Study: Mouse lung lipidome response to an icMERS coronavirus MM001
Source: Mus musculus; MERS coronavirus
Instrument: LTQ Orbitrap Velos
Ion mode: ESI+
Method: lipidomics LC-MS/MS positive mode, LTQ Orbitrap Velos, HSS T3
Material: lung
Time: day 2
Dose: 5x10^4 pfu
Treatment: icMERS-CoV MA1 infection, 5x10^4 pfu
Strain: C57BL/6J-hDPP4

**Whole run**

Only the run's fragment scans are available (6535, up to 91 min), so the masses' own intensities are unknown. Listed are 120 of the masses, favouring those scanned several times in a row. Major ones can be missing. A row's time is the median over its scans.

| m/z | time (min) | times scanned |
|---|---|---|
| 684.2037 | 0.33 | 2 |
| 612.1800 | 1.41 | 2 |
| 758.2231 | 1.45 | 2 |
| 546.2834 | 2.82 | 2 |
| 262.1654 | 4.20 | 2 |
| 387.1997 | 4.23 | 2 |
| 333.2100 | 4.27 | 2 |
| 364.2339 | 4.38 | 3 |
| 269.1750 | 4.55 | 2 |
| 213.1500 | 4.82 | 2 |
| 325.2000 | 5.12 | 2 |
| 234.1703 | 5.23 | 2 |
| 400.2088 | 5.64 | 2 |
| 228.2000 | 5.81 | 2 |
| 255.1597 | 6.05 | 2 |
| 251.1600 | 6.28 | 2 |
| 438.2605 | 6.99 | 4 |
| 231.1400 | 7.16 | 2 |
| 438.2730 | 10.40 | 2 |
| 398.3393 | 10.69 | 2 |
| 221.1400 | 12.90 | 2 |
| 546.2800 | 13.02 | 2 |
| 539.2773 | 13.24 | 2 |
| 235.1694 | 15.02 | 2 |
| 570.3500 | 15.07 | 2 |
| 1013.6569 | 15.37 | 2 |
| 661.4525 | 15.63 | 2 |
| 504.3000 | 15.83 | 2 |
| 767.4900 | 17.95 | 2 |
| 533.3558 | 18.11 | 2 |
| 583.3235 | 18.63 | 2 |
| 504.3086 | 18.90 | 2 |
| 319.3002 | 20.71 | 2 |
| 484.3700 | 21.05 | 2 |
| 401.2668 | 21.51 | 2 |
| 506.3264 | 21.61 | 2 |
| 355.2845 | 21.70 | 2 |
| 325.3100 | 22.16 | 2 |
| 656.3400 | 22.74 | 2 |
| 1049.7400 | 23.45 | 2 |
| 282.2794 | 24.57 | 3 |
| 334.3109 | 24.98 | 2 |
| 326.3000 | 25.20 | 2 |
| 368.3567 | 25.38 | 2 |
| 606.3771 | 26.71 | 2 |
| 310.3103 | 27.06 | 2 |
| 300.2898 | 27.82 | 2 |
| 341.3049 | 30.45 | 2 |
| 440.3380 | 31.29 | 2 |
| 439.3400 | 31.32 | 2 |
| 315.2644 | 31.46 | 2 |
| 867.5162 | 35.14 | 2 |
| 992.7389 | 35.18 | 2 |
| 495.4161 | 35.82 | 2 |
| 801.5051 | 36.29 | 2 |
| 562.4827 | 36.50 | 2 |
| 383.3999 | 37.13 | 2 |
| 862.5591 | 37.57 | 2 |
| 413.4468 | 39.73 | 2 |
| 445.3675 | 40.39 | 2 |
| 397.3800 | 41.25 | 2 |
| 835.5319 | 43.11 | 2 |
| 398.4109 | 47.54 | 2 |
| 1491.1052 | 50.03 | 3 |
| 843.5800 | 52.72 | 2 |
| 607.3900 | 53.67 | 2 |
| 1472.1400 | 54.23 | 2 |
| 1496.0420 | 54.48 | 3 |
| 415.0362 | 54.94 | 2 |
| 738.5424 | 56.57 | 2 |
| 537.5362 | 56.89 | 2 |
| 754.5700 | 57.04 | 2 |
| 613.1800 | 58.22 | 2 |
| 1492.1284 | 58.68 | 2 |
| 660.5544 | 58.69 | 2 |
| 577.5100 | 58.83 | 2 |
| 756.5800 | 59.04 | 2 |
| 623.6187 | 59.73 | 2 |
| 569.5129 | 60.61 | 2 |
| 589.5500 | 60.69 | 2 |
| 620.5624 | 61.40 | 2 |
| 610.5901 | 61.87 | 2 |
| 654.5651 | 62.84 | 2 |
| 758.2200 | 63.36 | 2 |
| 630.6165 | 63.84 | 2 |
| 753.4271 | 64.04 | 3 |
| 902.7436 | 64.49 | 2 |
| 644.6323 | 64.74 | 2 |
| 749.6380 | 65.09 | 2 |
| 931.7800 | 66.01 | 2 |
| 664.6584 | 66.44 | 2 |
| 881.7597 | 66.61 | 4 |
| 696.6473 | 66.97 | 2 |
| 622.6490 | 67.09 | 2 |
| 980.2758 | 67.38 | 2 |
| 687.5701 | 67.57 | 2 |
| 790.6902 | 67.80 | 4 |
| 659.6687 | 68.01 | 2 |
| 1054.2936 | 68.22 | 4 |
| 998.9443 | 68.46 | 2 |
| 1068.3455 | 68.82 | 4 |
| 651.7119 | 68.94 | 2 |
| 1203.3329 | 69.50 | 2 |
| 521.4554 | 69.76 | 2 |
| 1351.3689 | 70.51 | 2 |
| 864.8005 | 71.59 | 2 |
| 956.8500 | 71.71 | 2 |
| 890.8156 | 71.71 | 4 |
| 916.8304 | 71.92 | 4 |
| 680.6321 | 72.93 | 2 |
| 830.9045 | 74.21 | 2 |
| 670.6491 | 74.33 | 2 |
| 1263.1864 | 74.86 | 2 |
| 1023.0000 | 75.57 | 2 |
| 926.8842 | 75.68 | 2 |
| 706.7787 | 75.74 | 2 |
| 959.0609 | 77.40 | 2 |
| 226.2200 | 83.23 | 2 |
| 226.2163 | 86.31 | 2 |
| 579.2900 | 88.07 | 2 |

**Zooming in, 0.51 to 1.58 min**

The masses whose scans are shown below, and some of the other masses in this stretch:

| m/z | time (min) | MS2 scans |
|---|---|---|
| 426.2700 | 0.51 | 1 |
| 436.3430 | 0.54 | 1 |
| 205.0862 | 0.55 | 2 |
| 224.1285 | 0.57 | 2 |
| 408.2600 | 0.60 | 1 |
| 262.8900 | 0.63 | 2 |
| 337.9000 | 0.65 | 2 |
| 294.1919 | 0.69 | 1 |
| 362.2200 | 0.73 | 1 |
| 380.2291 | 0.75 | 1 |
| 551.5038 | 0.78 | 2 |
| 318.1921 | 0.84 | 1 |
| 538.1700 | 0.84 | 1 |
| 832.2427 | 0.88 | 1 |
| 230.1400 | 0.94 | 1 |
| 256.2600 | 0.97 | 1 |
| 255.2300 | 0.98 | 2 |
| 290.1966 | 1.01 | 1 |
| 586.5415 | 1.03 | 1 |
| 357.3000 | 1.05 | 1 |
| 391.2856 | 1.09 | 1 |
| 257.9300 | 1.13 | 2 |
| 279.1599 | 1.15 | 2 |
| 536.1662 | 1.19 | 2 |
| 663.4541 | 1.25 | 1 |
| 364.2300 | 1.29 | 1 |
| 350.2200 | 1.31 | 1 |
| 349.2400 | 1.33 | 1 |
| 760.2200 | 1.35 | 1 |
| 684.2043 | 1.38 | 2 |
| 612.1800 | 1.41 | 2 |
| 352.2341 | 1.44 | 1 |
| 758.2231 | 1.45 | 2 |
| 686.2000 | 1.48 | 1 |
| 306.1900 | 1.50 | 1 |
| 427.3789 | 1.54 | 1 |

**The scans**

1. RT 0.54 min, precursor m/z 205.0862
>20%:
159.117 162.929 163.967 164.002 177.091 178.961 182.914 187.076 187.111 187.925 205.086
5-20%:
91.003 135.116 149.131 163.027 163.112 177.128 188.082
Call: Best ion formula, uncertain: C12H13O3+. The call may need more than this one scan.

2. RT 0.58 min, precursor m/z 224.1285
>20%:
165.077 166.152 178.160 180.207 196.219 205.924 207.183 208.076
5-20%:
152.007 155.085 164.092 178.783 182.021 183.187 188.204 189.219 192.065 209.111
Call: Best ion formula, uncertain: C12H18NO3+. This scan alone may not settle the call. Some main peaks are unassigned, so the spectrum may be mixed.

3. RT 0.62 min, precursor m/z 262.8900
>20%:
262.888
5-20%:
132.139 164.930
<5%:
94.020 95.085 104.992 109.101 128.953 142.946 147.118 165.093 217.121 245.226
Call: Reads as inorganic or metal-containing ion. Estimated probability 0.80.

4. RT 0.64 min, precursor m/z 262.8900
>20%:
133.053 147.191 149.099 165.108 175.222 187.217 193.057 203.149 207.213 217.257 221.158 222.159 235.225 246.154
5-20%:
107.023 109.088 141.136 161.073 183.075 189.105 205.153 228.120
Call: Reads as inorganic or metal-containing ion. This scan alone may not settle the call. Estimated probability 0.77.

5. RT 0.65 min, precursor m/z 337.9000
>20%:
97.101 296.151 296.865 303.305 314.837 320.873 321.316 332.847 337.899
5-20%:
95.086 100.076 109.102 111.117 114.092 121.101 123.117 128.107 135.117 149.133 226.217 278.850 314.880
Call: Losses from the precursor: NH3 to 320.873. Low-mass fragments fit 135.117 C10H15+, 123.117 C9H15+, 121.101 C9H13+, 111.117 C8H15+, 109.102 C8H13+, 97.101 C7H13+, 95.086 C7H11+.

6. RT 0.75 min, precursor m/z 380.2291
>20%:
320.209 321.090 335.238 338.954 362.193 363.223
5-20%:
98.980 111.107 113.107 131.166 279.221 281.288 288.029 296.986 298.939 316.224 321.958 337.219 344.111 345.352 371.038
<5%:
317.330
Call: Losses from the precursor: C2H4O2 to 320.209. Low-mass fragments fit 113.107 C6H13N2+.

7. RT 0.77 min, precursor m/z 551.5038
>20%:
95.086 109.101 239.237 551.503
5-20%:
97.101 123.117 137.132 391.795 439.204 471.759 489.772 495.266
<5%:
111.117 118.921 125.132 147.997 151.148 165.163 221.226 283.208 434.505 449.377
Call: Composition C35H67O4+; not identified further. Estimated probability 1.00. Class: Glycerolipids.
Annotated peaks: 95.086 C7H11+ | 97.101 C7H13+ | 109.101 C8H13+ | 111.117 C8H15+ | 123.117 C9H15+ | 125.132 C9H17+ | 137.132 C10H17+ | 151.148 C11H19+ | 165.163 C12H21+ | 221.226 C16H29+ | 239.237 C16H31O+ | 551.503 C35H67O4+ precursor

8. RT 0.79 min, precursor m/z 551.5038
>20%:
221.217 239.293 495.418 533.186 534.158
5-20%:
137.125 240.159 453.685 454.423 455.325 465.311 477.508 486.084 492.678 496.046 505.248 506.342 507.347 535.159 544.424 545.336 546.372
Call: Composition C35H67O4+; not identified further. This scan alone may not settle the call.

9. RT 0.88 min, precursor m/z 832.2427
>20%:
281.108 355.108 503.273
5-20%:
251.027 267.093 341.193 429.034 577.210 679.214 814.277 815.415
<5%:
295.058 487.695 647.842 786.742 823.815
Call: Reads as siloxane background ion. This scan alone may not settle the call. Estimated probability 0.90.

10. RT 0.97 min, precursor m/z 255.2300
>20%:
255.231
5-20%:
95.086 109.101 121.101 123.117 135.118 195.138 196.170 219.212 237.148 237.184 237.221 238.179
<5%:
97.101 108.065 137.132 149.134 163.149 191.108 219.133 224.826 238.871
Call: Best ion formula, uncertain: C16H31O2+. Estimated probability 0.75.
Annotated peaks: 95.086 C7H11+ (loss of C9H20O2) | 97.101 C7H13+ (loss of C9H18O2) | 109.101 C8H13+ (loss of C8H18O2) | 121.101 C9H13+ | 123.117 C9H15+ (loss of C7H16O2) | 135.118 C10H15+ | 137.132 C10H17+ (loss of C6H14O2) | 219.212 C16H27+ (loss of 2 H2O) | 237.221 C16H29O+ (loss of H2O) | 255.231 C16H31O2+ precursor

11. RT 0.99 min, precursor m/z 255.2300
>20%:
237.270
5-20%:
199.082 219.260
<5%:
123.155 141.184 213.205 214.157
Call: Best ion formula, uncertain: C16H31O2+. This scan alone may not settle the call. Some main peaks are unassigned, so the spectrum may be mixed.

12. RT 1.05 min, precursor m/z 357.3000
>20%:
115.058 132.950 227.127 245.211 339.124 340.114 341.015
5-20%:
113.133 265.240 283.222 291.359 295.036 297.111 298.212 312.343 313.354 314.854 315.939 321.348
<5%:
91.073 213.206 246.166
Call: Best ion formula, uncertain: C21H41O4+. Some main peaks are unassigned, so the spectrum may be mixed.

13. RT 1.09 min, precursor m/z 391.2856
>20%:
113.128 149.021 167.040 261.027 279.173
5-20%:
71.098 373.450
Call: Ion C24H39O4+, likely [M+H]+ of C24H38O4; structure open. Some main peaks are unassigned, so the spectrum may be mixed.

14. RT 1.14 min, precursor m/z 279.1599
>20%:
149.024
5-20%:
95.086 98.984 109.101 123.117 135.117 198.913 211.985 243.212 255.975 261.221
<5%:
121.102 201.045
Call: Ion C16H23O4+, likely [M+H]+ of C16H22O4; structure open. Estimated probability 0.97. Class: Benzene and substituted derivatives.
Annotated peaks: 95.086 C7H11+ (loss of C9H12O4) | 109.101 C8H13+ (loss of C8H10O4) | 121.102 C9H13+ (loss of C7H10O4) | 123.117 C9H15+ (loss of C7H8O4) | 135.117 C10H15+ (loss of C6H8O4) | 149.024 C8H5O3+ (loss of C8H18O)

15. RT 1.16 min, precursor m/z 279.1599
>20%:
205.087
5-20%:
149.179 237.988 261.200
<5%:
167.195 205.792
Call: Ion C16H23O4+, likely [M+H]+ of C16H22O4; structure open. Estimated probability 0.93. Class: Benzene and substituted derivatives. This scan alone may not settle the call.
Annotated peaks: 205.087 C12H13O3+ (loss of C4H10O)

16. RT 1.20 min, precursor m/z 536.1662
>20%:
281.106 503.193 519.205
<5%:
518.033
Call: Reads as siloxane background ion. This scan alone may not settle the call. Estimated probability 0.93.

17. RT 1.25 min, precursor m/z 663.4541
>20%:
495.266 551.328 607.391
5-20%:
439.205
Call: [M+H]+ of C42H63O4P, probably Tris(2,4-di-tert-butylphenyl)phosphate, CC(C)(C)c1ccc(OP(=O)(Oc2ccc(C(C)(C)C)cc2C(C)(C)C)Oc2ccc(C(C)(C)C)cc2C(C)(C)C)c(C(C)(C)C)c1. Estimated probability 0.80. Class: Organic phosphoric acids and derivatives.
Annotated peaks: 439.205 C26H32O4P+ | 495.266 C30H40O4P+ (loss of C12H24) | 551.328 C34H48O4P+ (loss of C8H16) | 607.391 C38H56O4P+ (loss of C4H8)
Possible structures for C42H63O4P [M+H]+ (probability): Tris(2,4-di-tert-butylphenyl)phosphate, CC(C)(C)c1ccc(OP(=O)(Oc2ccc(C(C)(C)C)cc2C(C)(C)C)Oc2ccc(C(C)(C)C)cc2C(C)(C)C)c(C(C)(C)C)c1: 0.80 | tris(3,5-ditert-butylphenyl) phosphate, CC(C)(C)c1cc(OP(=O)(Oc2cc(C(C)(C)C)cc(C(C)(C)C)c2)Oc2cc(C(C)(C)C)cc(C(C)(C)C)c2)cc(C(C)(C)C)c1: 0.04 | something else: 0.16

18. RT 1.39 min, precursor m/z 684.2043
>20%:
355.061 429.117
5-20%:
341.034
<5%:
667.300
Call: Reads as siloxane background ion. This scan alone may not settle the call. Estimated probability 0.93.

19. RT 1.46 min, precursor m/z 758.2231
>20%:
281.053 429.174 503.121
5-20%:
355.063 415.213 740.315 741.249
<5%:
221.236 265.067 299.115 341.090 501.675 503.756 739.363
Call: Reads as siloxane background ion. This scan alone may not settle the call. Estimated probability 0.93.

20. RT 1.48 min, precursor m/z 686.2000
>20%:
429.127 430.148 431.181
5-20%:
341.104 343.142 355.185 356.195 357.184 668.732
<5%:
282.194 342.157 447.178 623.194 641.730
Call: Reads as siloxane background ion. This scan alone may not settle the call. Estimated probability 0.93.

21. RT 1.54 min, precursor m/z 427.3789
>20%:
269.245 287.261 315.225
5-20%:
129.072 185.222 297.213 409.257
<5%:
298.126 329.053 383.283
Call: Best ion formula, uncertain: C26H51O4+. Some main peaks are unassigned, so the spectrum may be mixed.

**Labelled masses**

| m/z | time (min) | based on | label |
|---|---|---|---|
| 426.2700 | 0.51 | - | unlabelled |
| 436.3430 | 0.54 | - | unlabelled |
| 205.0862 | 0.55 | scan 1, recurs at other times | tentatively C12H13O3+ (perhaps background, or a peak's tail) |
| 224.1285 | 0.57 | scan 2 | tentatively C12H18NO3+ (the spectrum may be mixed) |
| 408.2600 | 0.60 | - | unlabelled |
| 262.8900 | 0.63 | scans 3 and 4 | probably an inorganic or metal-containing ion |
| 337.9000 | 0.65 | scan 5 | unlabelled |
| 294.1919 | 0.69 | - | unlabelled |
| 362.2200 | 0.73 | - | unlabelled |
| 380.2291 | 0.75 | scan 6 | unlabelled |
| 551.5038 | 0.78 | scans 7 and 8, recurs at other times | C35H67O4+ (perhaps background, or a peak's tail) |
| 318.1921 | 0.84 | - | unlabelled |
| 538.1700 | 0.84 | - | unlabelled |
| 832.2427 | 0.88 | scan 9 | probably a siloxane background ion |
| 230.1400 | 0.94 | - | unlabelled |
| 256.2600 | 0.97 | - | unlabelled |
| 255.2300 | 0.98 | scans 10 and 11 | tentatively C16H31O2+ |
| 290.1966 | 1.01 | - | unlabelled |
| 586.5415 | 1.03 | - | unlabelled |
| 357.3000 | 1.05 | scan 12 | tentatively C21H41O4+ (the spectrum may be mixed) |
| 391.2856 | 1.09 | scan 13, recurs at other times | probably C24H38O4 [M+H]+ (the spectrum may be mixed) (perhaps background, or a peak's tail) |
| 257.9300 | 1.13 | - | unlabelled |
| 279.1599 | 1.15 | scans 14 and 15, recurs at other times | probably C16H22O4 [M+H]+ (perhaps background, or a peak's tail) |
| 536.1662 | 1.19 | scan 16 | probably a siloxane background ion |
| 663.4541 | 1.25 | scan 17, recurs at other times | likely Tris(2,4-di-tert-butylphenyl)phosphate, C42H63O4P [M+H]+, usually a lab contaminant (perhaps background, or a peak's tail) |
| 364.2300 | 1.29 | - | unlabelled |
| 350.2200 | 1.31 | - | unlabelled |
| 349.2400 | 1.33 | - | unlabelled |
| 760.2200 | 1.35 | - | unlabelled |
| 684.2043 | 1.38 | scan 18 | probably a siloxane background ion |
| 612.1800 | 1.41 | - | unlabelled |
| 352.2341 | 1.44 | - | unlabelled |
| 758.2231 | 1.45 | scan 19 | probably a siloxane background ion |
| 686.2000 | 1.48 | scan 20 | probably a siloxane background ion |
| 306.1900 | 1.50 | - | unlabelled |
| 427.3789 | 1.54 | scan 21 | tentatively C26H51O4+ (the spectrum may be mixed) |